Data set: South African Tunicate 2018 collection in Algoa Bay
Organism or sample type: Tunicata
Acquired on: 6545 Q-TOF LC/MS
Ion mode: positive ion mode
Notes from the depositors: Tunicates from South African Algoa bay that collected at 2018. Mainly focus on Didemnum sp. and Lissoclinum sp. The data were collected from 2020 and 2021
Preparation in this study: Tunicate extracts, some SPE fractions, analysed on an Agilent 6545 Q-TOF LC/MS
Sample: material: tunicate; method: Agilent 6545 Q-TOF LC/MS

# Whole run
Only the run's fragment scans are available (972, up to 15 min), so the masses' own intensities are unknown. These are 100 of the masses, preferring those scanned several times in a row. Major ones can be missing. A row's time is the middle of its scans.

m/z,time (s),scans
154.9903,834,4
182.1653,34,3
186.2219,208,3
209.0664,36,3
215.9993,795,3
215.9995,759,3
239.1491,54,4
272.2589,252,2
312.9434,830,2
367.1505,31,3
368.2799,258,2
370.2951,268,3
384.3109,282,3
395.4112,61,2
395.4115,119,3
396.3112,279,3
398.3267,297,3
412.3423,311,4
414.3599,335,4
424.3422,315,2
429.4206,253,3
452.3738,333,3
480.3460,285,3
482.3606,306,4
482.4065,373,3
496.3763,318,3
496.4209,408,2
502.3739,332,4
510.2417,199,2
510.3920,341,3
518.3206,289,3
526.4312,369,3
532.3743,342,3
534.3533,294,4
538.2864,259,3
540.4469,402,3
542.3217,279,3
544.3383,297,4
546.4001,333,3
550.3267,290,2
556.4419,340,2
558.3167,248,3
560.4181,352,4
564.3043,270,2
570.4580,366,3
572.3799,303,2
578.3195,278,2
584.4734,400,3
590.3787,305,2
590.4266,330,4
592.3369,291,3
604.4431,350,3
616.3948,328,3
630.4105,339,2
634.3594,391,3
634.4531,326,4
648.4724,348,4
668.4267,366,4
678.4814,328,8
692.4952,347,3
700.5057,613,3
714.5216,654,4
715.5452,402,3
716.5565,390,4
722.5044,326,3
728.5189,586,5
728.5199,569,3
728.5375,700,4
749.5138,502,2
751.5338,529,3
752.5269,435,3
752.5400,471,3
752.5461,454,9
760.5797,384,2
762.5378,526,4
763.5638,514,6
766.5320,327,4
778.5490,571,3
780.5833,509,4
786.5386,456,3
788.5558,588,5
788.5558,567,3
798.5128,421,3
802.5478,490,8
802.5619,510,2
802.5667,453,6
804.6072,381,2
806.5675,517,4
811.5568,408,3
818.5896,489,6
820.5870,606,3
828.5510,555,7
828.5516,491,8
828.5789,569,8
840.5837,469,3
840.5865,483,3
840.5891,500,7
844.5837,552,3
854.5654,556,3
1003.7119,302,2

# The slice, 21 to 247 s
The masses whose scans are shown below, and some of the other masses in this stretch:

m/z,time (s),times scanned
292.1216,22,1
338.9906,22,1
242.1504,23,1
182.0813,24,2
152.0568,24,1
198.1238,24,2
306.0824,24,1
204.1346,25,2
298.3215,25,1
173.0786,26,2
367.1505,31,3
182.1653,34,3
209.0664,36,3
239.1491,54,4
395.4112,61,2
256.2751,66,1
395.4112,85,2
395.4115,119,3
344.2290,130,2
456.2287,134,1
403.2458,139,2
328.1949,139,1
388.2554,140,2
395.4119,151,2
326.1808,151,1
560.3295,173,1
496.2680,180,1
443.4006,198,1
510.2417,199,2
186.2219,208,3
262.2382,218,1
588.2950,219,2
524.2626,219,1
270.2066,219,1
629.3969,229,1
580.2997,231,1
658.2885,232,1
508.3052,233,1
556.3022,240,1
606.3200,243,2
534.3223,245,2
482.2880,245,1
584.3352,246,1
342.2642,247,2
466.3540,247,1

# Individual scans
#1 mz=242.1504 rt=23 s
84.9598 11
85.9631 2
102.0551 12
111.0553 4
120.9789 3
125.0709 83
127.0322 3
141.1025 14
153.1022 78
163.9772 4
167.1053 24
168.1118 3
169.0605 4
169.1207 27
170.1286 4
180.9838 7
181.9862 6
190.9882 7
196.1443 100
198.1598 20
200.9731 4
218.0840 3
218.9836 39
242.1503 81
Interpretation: Mass differences fit CO2 to 198.1598, CH2O2 to 196.1443. Formula candidates: C11H20N3O3+, score 0.88. If right, neutral C11H19N3O3, [M+H]+. If C11H20N3O3+: assigned product ions: 198.1598 C10H20N3O+, 196.1443 C10H18N3O+, 170.1286 C8H16N3O+, 153.1022 C8H13N2O+, 141.1025 C7H13N2O+, 125.0709 C6H9N2O+, 111.0553 C5H7N2O+, 102.0551 C4H8NO2+. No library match.

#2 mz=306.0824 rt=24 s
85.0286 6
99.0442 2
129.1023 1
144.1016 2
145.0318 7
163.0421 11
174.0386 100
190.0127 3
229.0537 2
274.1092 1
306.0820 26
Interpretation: Mass differences fit C5H8O4 to 174.0386. Formula candidates: C12H20NO4S2+, score 0.61. If right, neutral C12H19NO4S2, [M+H]+. If C12H20NO4S2+: fragments: 174.0386 C10H8NS+, 163.0421 C6H11O3S+, 145.0318 C6H9O2S+, 85.0286 C4H5O2+. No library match.

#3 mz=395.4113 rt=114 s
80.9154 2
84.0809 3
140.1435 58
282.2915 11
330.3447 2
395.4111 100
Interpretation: Likely HALS: 61260-55-7, CC1(C)CC(NCCCCCCNC2CC(C)(C)NC(C)(C)C2)CC(C)(C)N1 (C24H50N4, [M+H]+).
Peaks:
84.0809 = C5H10N+ tetrahydropyridinium (piperidine type)
140.1435 = C9H18N+
282.2915 = C17H36N3+
395.4111 = C24H51N4+ (precursor)
Chance of each structure for C24H50N4 [M+H]+:
HALS: 61260-55-7, CC1(C)CC(NCCCCCCNC2CC(C)(C)NC(C)(C)C2)CC(C)(C)N1: 0.74
CC1NC(C)(C)CC(NCCCCCCNC2CC(C)(C)NC(C)C2C)C1C: 0.05
not listed: 0.21

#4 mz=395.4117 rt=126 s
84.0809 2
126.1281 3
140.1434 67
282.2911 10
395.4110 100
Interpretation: Likely HALS: 61260-55-7, CC1(C)CC(NCCCCCCNC2CC(C)(C)NC(C)(C)C2)CC(C)(C)N1 (C24H50N4, [M+H]+).
Peaks:
126.1281 = C8H16N+
140.1434 = C9H18N+
282.2911 = C17H36N3+
395.4110 = C24H51N4+ (precursor)
Chance of each structure for C24H50N4 [M+H]+:
HALS: 61260-55-7, CC1(C)CC(NCCCCCCNC2CC(C)(C)NC(C)(C)C2)CC(C)(C)N1: 0.74
CC1NC(C)(C)CC(NCCCCCCNC2CC(C)(C)NC(C)C2C)C1C: 0.05
not listed: 0.21

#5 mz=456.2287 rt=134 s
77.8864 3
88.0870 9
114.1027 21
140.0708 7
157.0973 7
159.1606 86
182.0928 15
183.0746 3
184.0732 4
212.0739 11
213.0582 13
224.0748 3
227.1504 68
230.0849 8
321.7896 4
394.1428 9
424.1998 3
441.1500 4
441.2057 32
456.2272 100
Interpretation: Small ions: 159.1606 C7H19N4+, 88.0870 C3H10N3+. No formula scored well. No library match.

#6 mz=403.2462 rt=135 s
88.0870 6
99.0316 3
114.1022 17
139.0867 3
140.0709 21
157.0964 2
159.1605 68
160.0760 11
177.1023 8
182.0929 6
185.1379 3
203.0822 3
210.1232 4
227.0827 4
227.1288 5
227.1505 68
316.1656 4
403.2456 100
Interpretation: Ion C20H31N6O3+, likely [M+H]+ of C20H30N6O3; structure open.
Peaks:
88.0870 = C3H10N3+
114.1022 = C5H12N3+
139.0867 = C7H11N2O+
140.0709 = C7H10NO2+
159.1605 = C7H19N4+
160.0760 = C10H10NO+
177.1023 = C10H13N2O+
182.0929 = C8H12N3O2+
203.0822 = C11H11N2O2+
210.1232 = C10H16N3O2+
227.0827 = C13H11N2O2+
227.1288 = C13H15N4+
227.1505 = C10H19N4O2+
316.1656 = C17H22N3O3+ (C3H9N3 lost)
403.2456 = C20H31N6O3+ (precursor)

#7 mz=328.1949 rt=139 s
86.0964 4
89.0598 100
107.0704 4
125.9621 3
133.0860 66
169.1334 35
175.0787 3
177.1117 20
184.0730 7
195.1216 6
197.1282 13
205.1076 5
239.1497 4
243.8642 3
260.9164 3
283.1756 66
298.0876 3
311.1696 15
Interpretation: Tentatively O=COCCOCCOCCOCCOCCOCCO (C13H26O8, [M+NH4]+).
Peaks:
89.0598 = C4H9O2+
107.0704 = C4H11O3+
133.0860 = C6H13O3+
177.1117 = C8H17O4+
195.1216 = C8H19O5+
283.1756 = C12H27O7+ (CH3NO lost)
311.1696 = C13H27O8+ (NH3 lost)
Chance of each structure for C13H26O8 [M+NH4]+:
O=COCCOCCOCCOCCOCCOCCO: 0.61
not listed: 0.39

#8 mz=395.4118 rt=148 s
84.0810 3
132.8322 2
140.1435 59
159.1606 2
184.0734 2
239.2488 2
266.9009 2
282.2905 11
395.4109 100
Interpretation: Likely HALS: 61260-55-7, CC1(C)CC(NCCCCCCNC2CC(C)(C)NC(C)(C)C2)CC(C)(C)N1 (C24H50N4, [M+H]+).
Peaks:
84.0810 = C5H10N+ tetrahydropyridinium (piperidine type)
140.1435 = C9H18N+
282.2905 = C17H36N3+
395.4109 = C24H51N4+ (precursor)
Chance of each structure for C24H50N4 [M+H]+:
HALS: 61260-55-7, CC1(C)CC(NCCCCCCNC2CC(C)(C)NC(C)(C)C2)CC(C)(C)N1: 0.73
CC1NC(C)(C)CC(NCCCCCCNC2CC(C)(C)NC(C)C2C)C1C: 0.05
not listed: 0.22

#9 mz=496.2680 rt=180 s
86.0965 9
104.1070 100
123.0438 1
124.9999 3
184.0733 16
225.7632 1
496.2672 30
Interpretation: Small ions: 104.1070 C5H14NO+, 86.0965 C5H12N+. Possible markers: 104.1070 (choline). Formula candidates: C22H43NO9P+, score 0.37. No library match.

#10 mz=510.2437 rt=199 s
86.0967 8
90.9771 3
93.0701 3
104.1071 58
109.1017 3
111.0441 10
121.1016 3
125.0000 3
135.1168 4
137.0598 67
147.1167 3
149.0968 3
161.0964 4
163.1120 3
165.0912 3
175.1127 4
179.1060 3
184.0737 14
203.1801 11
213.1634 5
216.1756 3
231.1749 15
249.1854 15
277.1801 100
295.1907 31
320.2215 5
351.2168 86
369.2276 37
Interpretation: Small ions: 104.1071 C5H14NO+, 86.0967 C5H12N+. Possible markers: 104.1071 (choline). Formula candidates: C22H41NO10P+, score 0.08. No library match.

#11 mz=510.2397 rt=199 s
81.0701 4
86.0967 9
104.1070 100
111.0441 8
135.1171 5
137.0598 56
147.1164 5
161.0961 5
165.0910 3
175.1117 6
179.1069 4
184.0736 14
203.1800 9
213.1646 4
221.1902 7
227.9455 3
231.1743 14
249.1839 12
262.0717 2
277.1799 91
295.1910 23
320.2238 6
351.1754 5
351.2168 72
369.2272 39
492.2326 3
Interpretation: Small ions: 104.1070 C5H14NO+, 86.0967 C5H12N+. Possible markers: 104.1070 (choline). Formula candidates: C29H37NO5P+, score 0.15. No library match.

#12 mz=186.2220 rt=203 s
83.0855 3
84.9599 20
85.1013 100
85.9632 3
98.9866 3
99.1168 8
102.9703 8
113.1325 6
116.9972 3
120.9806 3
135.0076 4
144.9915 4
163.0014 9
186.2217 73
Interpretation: Ion formula C12H28N+; adduct and structure open.
Peaks:
85.1013 = C6H13+
99.1168 = C7H15+ (C5H13N lost)
113.1325 = C8H17+ (C4H11N lost)
186.2217 = C12H28N+ (precursor)

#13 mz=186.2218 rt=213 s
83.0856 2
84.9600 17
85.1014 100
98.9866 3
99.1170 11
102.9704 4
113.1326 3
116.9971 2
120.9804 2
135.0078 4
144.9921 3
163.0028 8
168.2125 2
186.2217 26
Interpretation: Ion formula C12H28N+; adduct and structure open. Class: Organonitrogen compounds.
Peaks:
85.1014 = C6H13+
99.1170 = C7H15+ (C5H13N lost)
186.2217 = C12H28N+ (precursor)

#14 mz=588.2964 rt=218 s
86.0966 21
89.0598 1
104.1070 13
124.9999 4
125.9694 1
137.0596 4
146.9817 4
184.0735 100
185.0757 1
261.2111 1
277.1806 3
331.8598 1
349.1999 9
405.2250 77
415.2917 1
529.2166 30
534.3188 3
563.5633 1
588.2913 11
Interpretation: Best ion formula, uncertain: C28H47NO10P+.
Peaks:
86.0966 = C5H12N+
104.1070 = C5H14NO+
349.1999 = C20H29O5+
529.2166 = C25H38O10P+ (C3H9N lost)
588.2913 = C28H47NO10P+ (precursor)

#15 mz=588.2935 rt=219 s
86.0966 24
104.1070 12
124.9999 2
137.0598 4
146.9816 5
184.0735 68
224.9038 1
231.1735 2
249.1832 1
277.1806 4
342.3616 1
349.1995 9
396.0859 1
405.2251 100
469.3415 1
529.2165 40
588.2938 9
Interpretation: Best ion formula, uncertain: C28H47NO10P+.
Peaks:
86.0966 = C5H12N+
104.1070 = C5H14NO+
277.1806 = C17H25O3+
349.1995 = C20H29O5+
529.2165 = C25H38O10P+ (C3H9N lost)
588.2938 = C28H47NO10P+ (precursor)

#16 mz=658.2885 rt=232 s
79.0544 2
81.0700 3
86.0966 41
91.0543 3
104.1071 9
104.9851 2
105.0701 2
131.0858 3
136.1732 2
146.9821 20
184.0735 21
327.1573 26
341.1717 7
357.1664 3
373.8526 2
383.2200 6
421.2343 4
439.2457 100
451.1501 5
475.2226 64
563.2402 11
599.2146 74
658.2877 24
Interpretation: Mass differences fit C3H9N to 599.2146. Small ions: 104.1071 C5H14NO+, 86.0966 C5H12N+. No formula scored well. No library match.

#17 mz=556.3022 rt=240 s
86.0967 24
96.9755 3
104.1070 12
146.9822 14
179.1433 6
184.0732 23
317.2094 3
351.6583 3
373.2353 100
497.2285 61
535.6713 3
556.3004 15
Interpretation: Best ion formula, uncertain: C26H48NNaO8P+. The call may need more than this one scan.
Peaks:
86.0967 = C5H12N+
104.1070 = C5H14NO+
146.9822 = C2H5NaO4P+
179.1433 = C12H19O+
497.2285 = C23H39NaO8P+ (C3H9N lost)
556.3004 = C26H48NNaO8P+ (precursor)

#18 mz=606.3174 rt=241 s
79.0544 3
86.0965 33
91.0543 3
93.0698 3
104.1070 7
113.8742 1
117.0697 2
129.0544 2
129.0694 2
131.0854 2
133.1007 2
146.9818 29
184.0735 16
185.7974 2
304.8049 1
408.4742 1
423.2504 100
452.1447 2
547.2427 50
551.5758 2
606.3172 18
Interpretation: Likely the lipid PC 22:5 (C30H50NO8P, [M+Na]+).
Peaks:
86.0965 = C5H12N+
104.1070 = C5H14NO+
146.9818 = C2H5NaO4P+
547.2427 = C27H41NaO8P+ (C3H9N lost)
606.3172 = C30H50NNaO8P+ (precursor)

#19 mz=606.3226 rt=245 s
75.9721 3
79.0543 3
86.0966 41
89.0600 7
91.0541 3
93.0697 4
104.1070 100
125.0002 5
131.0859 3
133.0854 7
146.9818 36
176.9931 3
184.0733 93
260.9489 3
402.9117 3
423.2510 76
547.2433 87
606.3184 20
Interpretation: Best ion formula, uncertain: C30H50NNaO8P+.
Peaks:
86.0966 = C5H12N+
104.1070 = C5H14NO+
146.9818 = C2H5NaO4P+
547.2433 = C27H41NaO8P+ (C3H9N lost)
606.3184 = C30H50NNaO8P+ (precursor)

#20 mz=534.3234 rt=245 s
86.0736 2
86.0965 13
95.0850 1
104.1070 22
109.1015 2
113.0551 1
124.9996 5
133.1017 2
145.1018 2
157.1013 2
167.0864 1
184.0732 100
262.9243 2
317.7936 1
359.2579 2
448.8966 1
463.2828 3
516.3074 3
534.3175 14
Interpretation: Likely the lipid PC 18:2 (C26H48NO8P, [M+H]+).
Peaks:
86.0965 = C5H12N+
104.1070 = C5H14NO+
124.9996 = C2H6O4P+
534.3175 = C26H49NO8P+ (precursor)

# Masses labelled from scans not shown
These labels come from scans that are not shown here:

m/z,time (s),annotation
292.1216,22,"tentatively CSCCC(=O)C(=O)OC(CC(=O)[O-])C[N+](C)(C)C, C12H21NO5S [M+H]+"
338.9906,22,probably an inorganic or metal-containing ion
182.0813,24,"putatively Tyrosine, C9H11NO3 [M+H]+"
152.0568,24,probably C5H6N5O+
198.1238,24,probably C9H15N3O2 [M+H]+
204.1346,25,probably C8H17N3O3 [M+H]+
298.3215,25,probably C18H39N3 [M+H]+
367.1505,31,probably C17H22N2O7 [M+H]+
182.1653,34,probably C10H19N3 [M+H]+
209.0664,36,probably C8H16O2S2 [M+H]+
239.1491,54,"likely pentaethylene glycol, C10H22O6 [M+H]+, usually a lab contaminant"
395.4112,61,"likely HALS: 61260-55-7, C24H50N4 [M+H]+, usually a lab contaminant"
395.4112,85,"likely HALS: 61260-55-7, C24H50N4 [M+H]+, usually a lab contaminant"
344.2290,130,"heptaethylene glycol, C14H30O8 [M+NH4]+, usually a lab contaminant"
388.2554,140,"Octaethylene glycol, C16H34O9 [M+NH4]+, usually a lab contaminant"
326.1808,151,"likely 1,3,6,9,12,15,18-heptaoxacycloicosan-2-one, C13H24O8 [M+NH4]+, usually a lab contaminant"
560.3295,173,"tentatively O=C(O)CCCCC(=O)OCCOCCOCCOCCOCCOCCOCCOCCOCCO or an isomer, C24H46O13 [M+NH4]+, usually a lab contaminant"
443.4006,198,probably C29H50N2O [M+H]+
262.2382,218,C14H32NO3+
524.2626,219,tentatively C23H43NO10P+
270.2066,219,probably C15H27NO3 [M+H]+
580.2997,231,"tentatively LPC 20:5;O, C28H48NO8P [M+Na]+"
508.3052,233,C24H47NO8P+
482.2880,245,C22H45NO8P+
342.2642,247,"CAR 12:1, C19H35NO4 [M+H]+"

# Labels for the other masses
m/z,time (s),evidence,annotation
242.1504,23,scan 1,unlabelled
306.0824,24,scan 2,unlabelled
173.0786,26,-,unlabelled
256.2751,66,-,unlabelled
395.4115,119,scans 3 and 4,"likely HALS: 61260-55-7, C24H50N4 [M+H]+, usually a lab contaminant"
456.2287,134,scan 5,unlabelled
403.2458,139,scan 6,probably C20H30N6O3 [M+H]+
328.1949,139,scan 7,"tentatively O=COCCOCCOCCOCCOCCOCCO, C13H26O8 [M+NH4]+, usually a lab contaminant"
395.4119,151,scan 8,"likely HALS: 61260-55-7, C24H50N4 [M+H]+, usually a lab contaminant"
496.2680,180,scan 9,unlabelled
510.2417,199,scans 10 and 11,unlabelled
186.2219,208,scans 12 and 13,C12H28N+
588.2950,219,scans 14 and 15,tentatively C28H47NO10P+
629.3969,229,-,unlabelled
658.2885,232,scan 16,unlabelled
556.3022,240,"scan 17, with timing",probably [M+Na]+ of the molecule that gives 534.3223 (likely PC 18:2)
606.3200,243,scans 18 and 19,"likely PC 22:5, C30H50NO8P [M+Na]+"
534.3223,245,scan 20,"likely PC 18:2, C26H48NO8P [M+H]+"
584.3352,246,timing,probably [M+H]+ of the molecule that gives 606.3200 (likely PC 22:5)
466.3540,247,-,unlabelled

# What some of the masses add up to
- At 243 s, 2 masses probably come from one molecule, likely PC 22:5 (C30H50NO8P): 606.3200 [M+Na]+ and 584.3352 [M+H]+.
- At 245 s, 2 masses probably come from one molecule, likely PC 18:2 (C26H48NO8P): 534.3223 [M+H]+ and 556.3022 [M+Na]+.